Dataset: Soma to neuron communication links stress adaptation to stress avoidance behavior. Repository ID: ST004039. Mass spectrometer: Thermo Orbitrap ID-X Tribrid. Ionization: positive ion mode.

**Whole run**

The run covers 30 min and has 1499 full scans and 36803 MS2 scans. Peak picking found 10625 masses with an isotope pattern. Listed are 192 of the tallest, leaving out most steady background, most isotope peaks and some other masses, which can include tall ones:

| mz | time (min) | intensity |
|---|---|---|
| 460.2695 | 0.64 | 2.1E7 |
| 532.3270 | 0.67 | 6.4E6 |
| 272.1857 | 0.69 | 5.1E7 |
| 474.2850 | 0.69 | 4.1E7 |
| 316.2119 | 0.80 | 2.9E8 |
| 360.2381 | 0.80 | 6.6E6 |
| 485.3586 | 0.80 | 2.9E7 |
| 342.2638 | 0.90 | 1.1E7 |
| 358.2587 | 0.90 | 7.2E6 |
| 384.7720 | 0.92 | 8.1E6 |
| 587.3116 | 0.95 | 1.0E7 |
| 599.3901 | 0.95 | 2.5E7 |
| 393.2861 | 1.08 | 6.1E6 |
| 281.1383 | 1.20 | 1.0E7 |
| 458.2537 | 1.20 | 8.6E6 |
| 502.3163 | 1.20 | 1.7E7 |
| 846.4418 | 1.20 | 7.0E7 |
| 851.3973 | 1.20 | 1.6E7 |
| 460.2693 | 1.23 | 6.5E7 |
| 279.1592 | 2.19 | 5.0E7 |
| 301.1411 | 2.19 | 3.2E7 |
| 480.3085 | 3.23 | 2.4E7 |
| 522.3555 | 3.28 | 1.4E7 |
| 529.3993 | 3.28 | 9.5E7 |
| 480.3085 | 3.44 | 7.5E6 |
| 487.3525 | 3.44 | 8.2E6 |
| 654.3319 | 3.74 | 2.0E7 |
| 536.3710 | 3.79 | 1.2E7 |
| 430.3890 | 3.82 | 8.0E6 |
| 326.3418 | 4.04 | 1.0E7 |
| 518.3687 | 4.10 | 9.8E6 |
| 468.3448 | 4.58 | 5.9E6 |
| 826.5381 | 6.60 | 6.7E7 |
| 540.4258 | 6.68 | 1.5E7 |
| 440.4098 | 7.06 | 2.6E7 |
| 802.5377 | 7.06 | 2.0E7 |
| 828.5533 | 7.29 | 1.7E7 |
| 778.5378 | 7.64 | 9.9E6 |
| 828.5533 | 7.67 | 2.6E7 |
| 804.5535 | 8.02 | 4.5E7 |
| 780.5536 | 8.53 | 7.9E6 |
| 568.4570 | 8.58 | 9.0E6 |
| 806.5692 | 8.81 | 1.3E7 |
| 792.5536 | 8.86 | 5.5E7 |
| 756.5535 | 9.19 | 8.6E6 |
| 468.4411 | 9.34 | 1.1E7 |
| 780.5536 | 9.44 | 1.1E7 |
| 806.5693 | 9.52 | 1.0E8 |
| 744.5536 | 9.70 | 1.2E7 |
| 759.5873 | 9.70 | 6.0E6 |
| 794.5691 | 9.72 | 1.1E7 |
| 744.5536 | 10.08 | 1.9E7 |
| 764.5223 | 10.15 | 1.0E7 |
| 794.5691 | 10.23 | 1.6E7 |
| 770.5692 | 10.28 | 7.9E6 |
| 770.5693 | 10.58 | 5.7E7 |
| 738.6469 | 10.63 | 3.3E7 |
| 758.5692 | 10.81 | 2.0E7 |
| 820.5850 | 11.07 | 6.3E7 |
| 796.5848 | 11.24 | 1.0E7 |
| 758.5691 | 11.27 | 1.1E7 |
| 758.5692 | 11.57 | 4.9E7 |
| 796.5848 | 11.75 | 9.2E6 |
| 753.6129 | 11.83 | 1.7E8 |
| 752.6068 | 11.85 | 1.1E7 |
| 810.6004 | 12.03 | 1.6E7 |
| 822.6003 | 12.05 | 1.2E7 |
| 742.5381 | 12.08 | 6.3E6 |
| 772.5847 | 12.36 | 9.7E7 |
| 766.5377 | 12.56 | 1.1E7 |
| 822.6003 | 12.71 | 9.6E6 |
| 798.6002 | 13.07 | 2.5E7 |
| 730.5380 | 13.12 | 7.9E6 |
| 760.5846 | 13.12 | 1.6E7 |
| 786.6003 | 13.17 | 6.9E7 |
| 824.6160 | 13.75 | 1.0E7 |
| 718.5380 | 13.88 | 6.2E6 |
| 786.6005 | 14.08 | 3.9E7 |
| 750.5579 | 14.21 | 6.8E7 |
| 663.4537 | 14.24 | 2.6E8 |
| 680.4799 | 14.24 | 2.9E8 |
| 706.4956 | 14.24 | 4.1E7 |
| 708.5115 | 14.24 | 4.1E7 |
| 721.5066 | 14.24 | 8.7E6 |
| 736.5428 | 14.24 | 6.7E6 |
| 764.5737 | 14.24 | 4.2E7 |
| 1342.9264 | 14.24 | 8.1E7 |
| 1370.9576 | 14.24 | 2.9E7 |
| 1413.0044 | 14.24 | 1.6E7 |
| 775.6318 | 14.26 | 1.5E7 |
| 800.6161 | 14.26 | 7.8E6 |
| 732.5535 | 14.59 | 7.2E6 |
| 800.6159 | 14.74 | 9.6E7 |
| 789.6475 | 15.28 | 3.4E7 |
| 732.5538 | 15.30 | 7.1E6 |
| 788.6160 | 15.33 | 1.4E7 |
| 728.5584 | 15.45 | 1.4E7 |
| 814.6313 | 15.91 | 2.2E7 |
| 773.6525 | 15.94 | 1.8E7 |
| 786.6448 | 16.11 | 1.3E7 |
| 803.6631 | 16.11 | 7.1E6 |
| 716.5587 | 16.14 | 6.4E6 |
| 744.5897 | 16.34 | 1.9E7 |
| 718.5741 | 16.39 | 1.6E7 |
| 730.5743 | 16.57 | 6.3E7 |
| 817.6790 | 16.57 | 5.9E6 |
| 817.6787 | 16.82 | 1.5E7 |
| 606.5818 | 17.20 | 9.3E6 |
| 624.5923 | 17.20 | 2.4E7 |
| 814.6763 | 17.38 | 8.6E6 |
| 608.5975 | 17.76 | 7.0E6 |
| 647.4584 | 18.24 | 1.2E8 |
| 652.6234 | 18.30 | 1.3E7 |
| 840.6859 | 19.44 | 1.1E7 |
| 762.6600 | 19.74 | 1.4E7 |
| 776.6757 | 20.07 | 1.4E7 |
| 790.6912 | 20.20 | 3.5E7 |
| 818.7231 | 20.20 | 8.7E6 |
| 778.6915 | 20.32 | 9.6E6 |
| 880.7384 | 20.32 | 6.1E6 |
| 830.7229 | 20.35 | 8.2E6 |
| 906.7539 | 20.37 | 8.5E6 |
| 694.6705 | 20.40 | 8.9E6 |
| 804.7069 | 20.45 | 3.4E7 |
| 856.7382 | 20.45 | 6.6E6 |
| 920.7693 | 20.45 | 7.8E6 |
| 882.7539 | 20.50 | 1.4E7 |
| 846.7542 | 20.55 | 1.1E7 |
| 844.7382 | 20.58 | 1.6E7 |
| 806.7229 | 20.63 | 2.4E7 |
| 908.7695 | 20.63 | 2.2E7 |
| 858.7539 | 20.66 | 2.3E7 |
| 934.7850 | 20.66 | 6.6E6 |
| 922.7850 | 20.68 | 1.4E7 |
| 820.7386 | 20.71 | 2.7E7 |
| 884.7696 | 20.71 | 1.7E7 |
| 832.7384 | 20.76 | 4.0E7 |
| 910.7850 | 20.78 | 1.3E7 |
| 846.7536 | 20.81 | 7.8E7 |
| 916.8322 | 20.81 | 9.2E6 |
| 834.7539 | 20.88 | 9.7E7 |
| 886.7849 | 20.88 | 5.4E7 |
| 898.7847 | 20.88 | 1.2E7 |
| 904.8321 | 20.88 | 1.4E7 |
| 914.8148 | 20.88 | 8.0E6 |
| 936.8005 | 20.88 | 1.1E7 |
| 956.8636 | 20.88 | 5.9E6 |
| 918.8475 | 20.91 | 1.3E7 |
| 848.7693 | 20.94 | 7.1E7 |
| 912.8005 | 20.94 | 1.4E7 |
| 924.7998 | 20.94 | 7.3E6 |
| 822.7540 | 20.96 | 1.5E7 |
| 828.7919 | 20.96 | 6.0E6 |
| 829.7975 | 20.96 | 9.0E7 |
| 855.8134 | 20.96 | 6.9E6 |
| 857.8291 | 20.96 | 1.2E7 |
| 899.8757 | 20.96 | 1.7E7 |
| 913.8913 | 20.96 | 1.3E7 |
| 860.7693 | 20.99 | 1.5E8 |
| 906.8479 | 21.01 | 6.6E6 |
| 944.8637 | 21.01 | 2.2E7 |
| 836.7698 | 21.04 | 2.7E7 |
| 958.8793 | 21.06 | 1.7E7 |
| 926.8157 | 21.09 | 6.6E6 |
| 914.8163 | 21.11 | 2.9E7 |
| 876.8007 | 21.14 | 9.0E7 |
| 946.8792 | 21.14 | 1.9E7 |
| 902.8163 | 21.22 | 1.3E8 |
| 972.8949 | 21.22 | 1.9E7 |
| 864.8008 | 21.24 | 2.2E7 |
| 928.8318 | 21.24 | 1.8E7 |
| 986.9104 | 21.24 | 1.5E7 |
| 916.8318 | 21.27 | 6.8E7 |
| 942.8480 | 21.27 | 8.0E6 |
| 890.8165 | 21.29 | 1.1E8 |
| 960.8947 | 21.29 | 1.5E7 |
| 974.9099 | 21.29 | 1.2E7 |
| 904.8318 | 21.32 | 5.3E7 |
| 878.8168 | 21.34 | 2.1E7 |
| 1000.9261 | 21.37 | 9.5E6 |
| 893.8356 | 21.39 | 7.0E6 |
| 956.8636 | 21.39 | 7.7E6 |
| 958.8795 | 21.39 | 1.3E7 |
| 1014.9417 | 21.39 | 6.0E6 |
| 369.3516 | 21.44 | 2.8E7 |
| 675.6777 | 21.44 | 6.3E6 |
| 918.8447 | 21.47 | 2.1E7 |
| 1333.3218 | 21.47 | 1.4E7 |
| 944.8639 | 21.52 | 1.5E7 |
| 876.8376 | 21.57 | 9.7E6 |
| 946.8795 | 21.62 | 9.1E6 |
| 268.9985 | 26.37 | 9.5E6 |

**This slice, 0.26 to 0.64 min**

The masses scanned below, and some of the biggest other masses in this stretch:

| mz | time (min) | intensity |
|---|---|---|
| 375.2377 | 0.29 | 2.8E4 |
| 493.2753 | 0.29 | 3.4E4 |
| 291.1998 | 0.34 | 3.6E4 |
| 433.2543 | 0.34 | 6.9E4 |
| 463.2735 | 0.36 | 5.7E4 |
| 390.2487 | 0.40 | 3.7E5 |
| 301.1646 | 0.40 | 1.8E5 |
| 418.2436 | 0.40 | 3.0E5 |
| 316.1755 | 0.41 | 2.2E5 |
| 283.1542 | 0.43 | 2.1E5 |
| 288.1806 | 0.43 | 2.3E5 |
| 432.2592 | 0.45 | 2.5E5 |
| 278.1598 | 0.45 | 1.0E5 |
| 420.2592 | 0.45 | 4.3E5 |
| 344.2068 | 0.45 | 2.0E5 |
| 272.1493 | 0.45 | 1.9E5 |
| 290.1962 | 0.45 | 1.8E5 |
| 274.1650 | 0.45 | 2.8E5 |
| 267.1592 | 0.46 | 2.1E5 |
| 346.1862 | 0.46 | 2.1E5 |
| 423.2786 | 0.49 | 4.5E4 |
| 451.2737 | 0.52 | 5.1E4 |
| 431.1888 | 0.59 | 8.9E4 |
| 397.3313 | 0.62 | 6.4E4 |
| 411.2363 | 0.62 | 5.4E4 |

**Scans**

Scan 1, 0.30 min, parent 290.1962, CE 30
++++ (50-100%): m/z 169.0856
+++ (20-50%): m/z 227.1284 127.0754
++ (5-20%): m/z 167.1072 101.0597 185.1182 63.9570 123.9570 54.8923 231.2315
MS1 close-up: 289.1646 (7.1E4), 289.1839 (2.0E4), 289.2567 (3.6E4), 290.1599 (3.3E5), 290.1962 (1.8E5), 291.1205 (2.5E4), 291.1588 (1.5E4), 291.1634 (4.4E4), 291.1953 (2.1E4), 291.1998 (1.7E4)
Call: Ion formula probably C14H28NO5+. This spectrum alone may not be enough to confirm it. Some main peaks are unassigned, so the spectrum may be mixed. The spectrum may be mixed.

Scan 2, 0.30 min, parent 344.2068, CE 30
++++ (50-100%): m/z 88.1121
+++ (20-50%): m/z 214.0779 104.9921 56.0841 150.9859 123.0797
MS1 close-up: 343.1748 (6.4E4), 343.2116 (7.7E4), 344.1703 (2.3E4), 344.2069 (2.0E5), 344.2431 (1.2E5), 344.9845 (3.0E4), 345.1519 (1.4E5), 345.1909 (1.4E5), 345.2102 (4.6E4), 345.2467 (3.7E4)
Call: Ion formula probably C17H30NO6+. This scan alone may not settle the call. Estimated probability 0.83. The spectrum may be mixed.
Peak formulas, by exact mass:
  m/z 88.1121 C5H14N+
  m/z 123.0797 C8H11O+

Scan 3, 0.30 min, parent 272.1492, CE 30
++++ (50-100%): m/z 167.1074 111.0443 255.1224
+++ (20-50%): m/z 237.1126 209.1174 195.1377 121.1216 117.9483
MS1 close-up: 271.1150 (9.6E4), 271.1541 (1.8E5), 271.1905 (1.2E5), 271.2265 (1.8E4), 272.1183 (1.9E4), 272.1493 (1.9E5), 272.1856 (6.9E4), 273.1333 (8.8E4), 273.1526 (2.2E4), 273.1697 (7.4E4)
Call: Ion formula probably C13H22NO5+. Estimated probability 0.83.
Peak formulas, by exact mass:
  m/z 111.0443 C6H7O2+
  m/z 167.1074 C10H15O2+
  m/z 195.1377 C12H19O2+
  m/z 209.1174 C12H17O3+
  m/z 237.1126 C13H17O4+
  m/z 255.1224 C13H19O5+

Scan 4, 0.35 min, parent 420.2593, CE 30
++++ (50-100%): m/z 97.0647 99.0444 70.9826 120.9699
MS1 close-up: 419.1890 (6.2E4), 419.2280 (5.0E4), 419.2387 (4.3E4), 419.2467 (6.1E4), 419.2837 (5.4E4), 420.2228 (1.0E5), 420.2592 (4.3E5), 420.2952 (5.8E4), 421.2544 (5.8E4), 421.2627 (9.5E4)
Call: Ion formula probably C20H38NO8+. This scan alone may not settle the call. Estimated probability 0.83.
Peak formulas, by exact mass:
  m/z 97.0647 C6H9O+
  m/z 99.0444 C5H7O2+

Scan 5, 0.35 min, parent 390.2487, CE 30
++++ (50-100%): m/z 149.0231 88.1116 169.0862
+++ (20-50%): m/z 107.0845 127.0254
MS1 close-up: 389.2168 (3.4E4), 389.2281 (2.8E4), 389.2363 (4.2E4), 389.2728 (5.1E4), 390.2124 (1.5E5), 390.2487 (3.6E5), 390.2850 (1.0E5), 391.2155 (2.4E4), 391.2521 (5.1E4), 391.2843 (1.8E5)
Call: Ion formula probably C19H36NO7+. This scan alone may not settle the call. Estimated probability 0.83.
Peak formulas, by exact mass:
  m/z 88.1116 C5H14N+
  m/z 107.0845 C8H11+
  m/z 127.0254 C5H5NO3+•
  m/z 149.0231 C8H5O3+
  m/z 169.0862 C9H13O3+

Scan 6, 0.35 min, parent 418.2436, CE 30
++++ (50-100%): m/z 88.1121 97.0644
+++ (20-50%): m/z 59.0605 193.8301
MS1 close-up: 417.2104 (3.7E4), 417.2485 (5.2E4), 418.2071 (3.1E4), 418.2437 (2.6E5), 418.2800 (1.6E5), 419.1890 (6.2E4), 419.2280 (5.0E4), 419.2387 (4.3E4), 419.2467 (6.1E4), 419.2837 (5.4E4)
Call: Ion formula probably C20H36NO8+. Another ion of the same compound would help confirm this. Estimated probability 0.78.
Peak formulas, by exact mass:
  m/z 88.1121 C5H14N+
  m/z 97.0644 C6H9O+

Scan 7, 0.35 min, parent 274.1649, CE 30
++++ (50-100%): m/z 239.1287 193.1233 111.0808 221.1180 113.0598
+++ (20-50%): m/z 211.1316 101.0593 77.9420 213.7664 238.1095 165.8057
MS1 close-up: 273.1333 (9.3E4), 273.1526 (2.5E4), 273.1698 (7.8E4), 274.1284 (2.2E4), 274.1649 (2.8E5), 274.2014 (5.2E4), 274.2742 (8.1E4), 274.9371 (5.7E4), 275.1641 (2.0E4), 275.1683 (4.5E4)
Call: Composition C13H24NO5+; not identified further. This scan alone may not settle the call.

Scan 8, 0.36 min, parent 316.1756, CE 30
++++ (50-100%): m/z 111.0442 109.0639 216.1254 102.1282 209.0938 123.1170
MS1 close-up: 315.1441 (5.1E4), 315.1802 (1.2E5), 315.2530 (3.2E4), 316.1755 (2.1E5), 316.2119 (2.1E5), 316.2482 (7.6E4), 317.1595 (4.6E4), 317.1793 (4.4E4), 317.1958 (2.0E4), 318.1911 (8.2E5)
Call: Ion formula probably C15H26NO6+. This scan alone may not settle the call. Estimated probability 0.89. The spectrum may be mixed.
Peak formulas, by exact mass:
  m/z 109.0639 C7H9O+
  m/z 111.0442 C6H7O2+
  m/z 123.1170 C9H15+

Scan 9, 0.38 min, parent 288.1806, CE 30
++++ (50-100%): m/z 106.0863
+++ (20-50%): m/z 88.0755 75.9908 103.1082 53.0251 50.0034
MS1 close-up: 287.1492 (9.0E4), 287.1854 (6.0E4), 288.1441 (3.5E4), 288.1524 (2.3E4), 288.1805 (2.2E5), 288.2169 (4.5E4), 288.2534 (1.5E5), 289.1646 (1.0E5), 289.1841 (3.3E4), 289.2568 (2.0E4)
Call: Composition C14H26NO5+; not identified further. This scan alone may not settle the call. Estimated probability 0.95. The spectrum may be mixed.
Peak formulas, by exact mass:
  m/z 50.0034 C3N+
  m/z 88.0755 C4H10NO+
  m/z 106.0863 C4H12NO2+

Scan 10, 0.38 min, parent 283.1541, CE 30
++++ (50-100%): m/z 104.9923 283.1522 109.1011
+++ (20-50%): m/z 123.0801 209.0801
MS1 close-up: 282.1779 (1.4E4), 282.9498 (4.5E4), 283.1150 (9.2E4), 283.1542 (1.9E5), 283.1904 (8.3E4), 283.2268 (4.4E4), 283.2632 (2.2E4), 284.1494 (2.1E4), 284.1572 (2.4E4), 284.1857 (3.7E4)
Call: Ion formula probably C15H23O5+. Another ion of the same compound would help confirm this. Estimated probability 0.81. The spectrum may be mixed.
Peak formulas, by exact mass:
  m/z 109.1011 C8H13+
  m/z 123.0801 C8H11O+
  m/z 209.0801 C11H13O4+
  m/z 283.1522 C15H23O5+ (precursor)

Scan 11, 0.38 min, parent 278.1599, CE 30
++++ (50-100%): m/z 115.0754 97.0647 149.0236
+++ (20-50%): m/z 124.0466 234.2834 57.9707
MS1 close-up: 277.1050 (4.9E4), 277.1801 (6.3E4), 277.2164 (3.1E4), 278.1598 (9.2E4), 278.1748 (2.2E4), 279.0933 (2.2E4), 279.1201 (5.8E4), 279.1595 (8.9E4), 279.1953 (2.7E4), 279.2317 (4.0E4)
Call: Composition C12H24NO6+; not identified further. This scan alone may not settle the call. Estimated probability 0.93.
Peak formulas, by exact mass:
  m/z 97.0647 C6H9O+
  m/z 115.0754 C6H11O2+
  m/z 149.0236 C8H5O3+

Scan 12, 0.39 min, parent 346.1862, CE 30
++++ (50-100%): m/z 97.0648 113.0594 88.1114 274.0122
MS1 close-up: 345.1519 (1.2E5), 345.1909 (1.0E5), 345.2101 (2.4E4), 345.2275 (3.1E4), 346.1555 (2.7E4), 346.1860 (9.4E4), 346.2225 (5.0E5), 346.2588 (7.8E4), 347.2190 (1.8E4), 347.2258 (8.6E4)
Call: Ion formula probably C16H28NO7+. This scan alone may not settle the call. Estimated probability 0.85. The spectrum may be mixed.
Peak formulas, by exact mass:
  m/z 88.1114 C5H14N+
  m/z 97.0648 C6H9O+
  m/z 113.0594 C6H9O2+

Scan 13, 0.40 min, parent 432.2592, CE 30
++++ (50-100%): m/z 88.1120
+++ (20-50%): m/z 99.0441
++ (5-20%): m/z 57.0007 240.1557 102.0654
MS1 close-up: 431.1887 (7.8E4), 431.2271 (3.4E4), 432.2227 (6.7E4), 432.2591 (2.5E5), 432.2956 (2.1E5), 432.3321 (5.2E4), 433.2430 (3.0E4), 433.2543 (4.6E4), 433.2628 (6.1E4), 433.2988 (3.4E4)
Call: Low-mass fragments fit 99.0441 C5H7O2+, 88.1120 C5H14N+. No formula scored well. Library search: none. The spectrum may be mixed.

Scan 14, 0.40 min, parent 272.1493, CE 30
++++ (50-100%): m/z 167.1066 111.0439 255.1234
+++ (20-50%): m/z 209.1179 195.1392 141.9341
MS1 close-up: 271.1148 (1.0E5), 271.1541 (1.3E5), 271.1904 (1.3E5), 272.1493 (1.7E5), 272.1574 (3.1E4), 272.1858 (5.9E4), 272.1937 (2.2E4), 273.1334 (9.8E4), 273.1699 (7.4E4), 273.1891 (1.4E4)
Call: Ion formula probably C13H22NO5+. Estimated probability 0.83.
Peak formulas, by exact mass:
  m/z 111.0439 C6H7O2+
  m/z 167.1066 C10H15O2+
  m/z 209.1179 C12H17O3+

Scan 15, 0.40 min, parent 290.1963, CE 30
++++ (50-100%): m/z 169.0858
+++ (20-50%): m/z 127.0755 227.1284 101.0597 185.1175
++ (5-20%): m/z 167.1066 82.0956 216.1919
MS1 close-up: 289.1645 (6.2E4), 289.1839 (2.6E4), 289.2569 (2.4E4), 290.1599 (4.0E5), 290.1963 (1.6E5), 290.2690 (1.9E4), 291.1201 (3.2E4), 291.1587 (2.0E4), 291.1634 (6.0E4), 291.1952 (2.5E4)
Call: Likely formula C14H24O5 ([M+NH4]+, ion C14H28NO5+). The spectrum may be mixed.

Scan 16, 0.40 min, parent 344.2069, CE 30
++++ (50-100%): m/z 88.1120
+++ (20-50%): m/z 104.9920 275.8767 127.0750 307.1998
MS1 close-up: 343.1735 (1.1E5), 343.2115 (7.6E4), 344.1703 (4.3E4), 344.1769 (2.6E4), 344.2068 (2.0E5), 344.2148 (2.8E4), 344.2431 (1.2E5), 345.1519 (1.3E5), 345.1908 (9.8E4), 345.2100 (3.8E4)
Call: Ion formula probably C17H30NO6+. Another ion of the same compound would help confirm this. Estimated probability 0.68. The spectrum may be mixed.
Peak formulas, by exact mass:
  m/z 88.1120 C5H14N+
  m/z 127.0750 C7H11O2+

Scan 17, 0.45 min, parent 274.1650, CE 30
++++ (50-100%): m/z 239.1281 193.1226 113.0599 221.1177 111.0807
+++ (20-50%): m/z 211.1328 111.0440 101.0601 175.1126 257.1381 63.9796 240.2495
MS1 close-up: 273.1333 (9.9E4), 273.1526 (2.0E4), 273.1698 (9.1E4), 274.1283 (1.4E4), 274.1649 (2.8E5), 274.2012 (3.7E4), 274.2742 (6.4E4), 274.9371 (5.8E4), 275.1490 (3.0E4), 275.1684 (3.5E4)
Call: Likely formula C13H20O5 ([M+NH4]+, ion C13H24NO5+). Estimated probability 0.96.
Structure candidates for C13H20O5 [M+NH4]+, most likely first:
  0.20 CC1CC(C)(C2OC(=O)C(C)C(O)C2C)OC1=O
  0.08 CC(=O)C1(C)CC2(O)CC(C)(C(C)=O)OC2(C)O1
  0.72 not listed
Peak formulas, by exact mass:
  m/z 101.0601 C5H9O2+
  m/z 111.0440 C6H7O2+
  m/z 111.0807 C7H11O+
  m/z 113.0599 C6H9O2+
  m/z 193.1226 C12H17O2+
  m/z 211.1328 C12H19O3+
  m/z 221.1177 C13H17O3+
  m/z 239.1281 C13H19O4+
  m/z 257.1381 C13H21O5+

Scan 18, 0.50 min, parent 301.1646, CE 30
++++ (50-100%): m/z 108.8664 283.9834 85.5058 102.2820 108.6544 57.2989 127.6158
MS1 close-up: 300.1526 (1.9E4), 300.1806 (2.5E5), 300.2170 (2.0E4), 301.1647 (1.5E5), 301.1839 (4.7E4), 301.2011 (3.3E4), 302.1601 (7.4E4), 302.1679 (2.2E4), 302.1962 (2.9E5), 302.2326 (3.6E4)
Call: Ion formula probably C15H25O6+. This scan alone may not settle the call. Some main peaks are unassigned, so the spectrum may be mixed.

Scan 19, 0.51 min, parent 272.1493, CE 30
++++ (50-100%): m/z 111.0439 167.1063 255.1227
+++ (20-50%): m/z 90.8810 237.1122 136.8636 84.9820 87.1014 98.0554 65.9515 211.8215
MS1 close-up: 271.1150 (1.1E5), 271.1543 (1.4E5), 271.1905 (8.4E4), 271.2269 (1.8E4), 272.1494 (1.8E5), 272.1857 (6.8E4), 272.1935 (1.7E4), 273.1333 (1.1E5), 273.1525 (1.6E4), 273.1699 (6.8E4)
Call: Ion formula probably C13H22NO5+. This scan alone may not settle the call. Estimated probability 0.90.
Peak formulas, by exact mass:
  m/z 111.0439 C6H7O2+
  m/z 167.1063 C10H15O2+
  m/z 237.1122 C13H17O4+
  m/z 255.1227 C13H19O5+

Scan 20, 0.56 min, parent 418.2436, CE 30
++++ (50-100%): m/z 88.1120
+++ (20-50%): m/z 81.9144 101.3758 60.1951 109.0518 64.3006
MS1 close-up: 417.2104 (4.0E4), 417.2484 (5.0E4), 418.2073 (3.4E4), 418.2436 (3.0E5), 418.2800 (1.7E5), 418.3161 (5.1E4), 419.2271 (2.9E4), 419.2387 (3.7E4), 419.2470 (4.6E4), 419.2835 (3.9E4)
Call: Ion formula probably C20H36NO8+. This scan alone may not settle the call. Some main peaks are unassigned, so the spectrum may be mixed. The spectrum may be mixed.

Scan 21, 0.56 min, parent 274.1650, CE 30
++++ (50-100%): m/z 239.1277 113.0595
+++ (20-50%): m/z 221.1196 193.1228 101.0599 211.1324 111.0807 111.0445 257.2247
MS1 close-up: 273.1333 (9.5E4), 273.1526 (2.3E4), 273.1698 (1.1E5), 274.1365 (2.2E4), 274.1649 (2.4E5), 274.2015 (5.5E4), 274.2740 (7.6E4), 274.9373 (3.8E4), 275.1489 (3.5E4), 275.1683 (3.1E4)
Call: Likely formula C13H20O5 ([M+NH4]+, ion C13H24NO5+). Estimated probability 0.95.
Structure candidates for C13H20O5 [M+NH4]+, most likely first:
  0.19 CC1CC(C)(C2OC(=O)C(C)C(O)C2C)OC1=O
  0.08 CC(=O)C1(C)CC2(O)CC(C)(C(C)=O)OC2(C)O1
  0.73 not listed
Peak formulas, by exact mass:
  m/z 101.0599 C5H9O2+
  m/z 111.0445 C6H7O2+
  m/z 111.0807 C7H11O+
  m/z 113.0595 C6H9O2+
  m/z 193.1228 C12H17O2+
  m/z 211.1324 C12H19O3+
  m/z 239.1277 C13H19O4+

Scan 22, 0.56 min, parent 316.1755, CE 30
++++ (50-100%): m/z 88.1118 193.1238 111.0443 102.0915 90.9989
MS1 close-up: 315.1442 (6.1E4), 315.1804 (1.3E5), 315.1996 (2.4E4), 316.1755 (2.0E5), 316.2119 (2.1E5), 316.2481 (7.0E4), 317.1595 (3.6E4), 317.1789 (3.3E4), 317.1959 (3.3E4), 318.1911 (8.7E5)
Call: Composition C15H26NO6+; not identified further. This scan alone may not settle the call. Estimated probability 0.91. The spectrum may be mixed.
Peak formulas, by exact mass:
  m/z 88.1118 C5H14N+
  m/z 102.0915 C5H12NO+
  m/z 111.0443 C6H7O2+

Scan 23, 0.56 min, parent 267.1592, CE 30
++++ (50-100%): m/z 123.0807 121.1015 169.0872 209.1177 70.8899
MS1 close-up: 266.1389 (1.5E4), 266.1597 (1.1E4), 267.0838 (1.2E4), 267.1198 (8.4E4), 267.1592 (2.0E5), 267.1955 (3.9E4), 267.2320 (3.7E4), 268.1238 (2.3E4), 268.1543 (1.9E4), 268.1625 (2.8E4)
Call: Ion formula probably C15H23O4+. Estimated probability 0.89.
Structure candidates for C15H22O4 [M+H]+, most likely first:
  0.18 CC(=O)C=CC12OC1(C)C(OC(C)=O)CCC2(C)C
  0.82 not listed
Peak formulas, by exact mass:
  m/z 121.1015 C9H13+
  m/z 123.0807 C8H11O+
  m/z 209.1177 C12H17O3+

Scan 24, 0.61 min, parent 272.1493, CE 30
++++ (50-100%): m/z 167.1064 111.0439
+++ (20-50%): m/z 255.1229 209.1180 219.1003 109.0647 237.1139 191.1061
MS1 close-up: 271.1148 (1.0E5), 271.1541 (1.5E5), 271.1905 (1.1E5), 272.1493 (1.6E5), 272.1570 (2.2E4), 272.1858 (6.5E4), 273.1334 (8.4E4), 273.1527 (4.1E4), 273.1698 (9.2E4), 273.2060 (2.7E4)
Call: Composition C13H22NO5+; not identified further. Estimated probability 1.00.
Peak formulas, by exact mass:
  m/z 109.0647 C7H9O+
  m/z 111.0439 C6H7O2+
  m/z 167.1064 C10H15O2+
  m/z 191.1061 C12H15O2+
  m/z 219.1003 C13H15O3+
  m/z 255.1229 C13H19O5+

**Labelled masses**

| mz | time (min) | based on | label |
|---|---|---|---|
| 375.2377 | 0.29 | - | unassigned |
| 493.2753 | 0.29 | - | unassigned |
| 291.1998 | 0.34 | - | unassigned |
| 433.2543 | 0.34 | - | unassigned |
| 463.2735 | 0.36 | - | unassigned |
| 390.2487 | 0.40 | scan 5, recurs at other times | tentatively C19H36NO7+ (perhaps background, or a peak's tail) |
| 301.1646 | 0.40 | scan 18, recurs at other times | tentatively C15H25O6+ (the spectrum may be mixed) (perhaps background, or a peak's tail) |
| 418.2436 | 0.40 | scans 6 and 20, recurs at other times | tentatively C20H36NO8+ (perhaps background, or a peak's tail) |
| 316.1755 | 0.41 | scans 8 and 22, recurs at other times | tentatively C15H26NO6+ (the spectrum may be mixed) (perhaps background, or a peak's tail) |
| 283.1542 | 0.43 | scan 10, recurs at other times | tentatively C15H23O5+ (the spectrum may be mixed) (perhaps background, or a peak's tail) |
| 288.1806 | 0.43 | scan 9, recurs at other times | probably C14H26NO5+ (the spectrum may be mixed) (perhaps background, or a peak's tail) |
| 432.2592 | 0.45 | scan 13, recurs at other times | unassigned (perhaps background, or a peak's tail) |
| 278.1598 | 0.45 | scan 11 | probably C12H24NO6+ |
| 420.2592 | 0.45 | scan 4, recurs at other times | tentatively C20H38NO8+ (perhaps background, or a peak's tail) |
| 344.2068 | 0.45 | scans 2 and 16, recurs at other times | tentatively C17H30NO6+ (the spectrum may be mixed) (perhaps background, or a peak's tail) |
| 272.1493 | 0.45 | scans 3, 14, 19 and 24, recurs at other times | tentatively C13H22NO5+ (perhaps background, or a peak's tail) |
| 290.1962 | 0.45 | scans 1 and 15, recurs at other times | probably C14H24O5 [M+NH4]+ (the spectrum may be mixed) (perhaps background, or a peak's tail) |
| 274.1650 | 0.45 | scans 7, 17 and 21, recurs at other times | probably C13H20O5 [M+NH4]+ (perhaps background, or a peak's tail) |
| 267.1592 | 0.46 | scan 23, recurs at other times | tentatively C15H23O4+ (perhaps background, or a peak's tail) |
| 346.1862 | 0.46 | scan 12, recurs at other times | tentatively C16H28NO7+ (the spectrum may be mixed) (perhaps background, or a peak's tail) |
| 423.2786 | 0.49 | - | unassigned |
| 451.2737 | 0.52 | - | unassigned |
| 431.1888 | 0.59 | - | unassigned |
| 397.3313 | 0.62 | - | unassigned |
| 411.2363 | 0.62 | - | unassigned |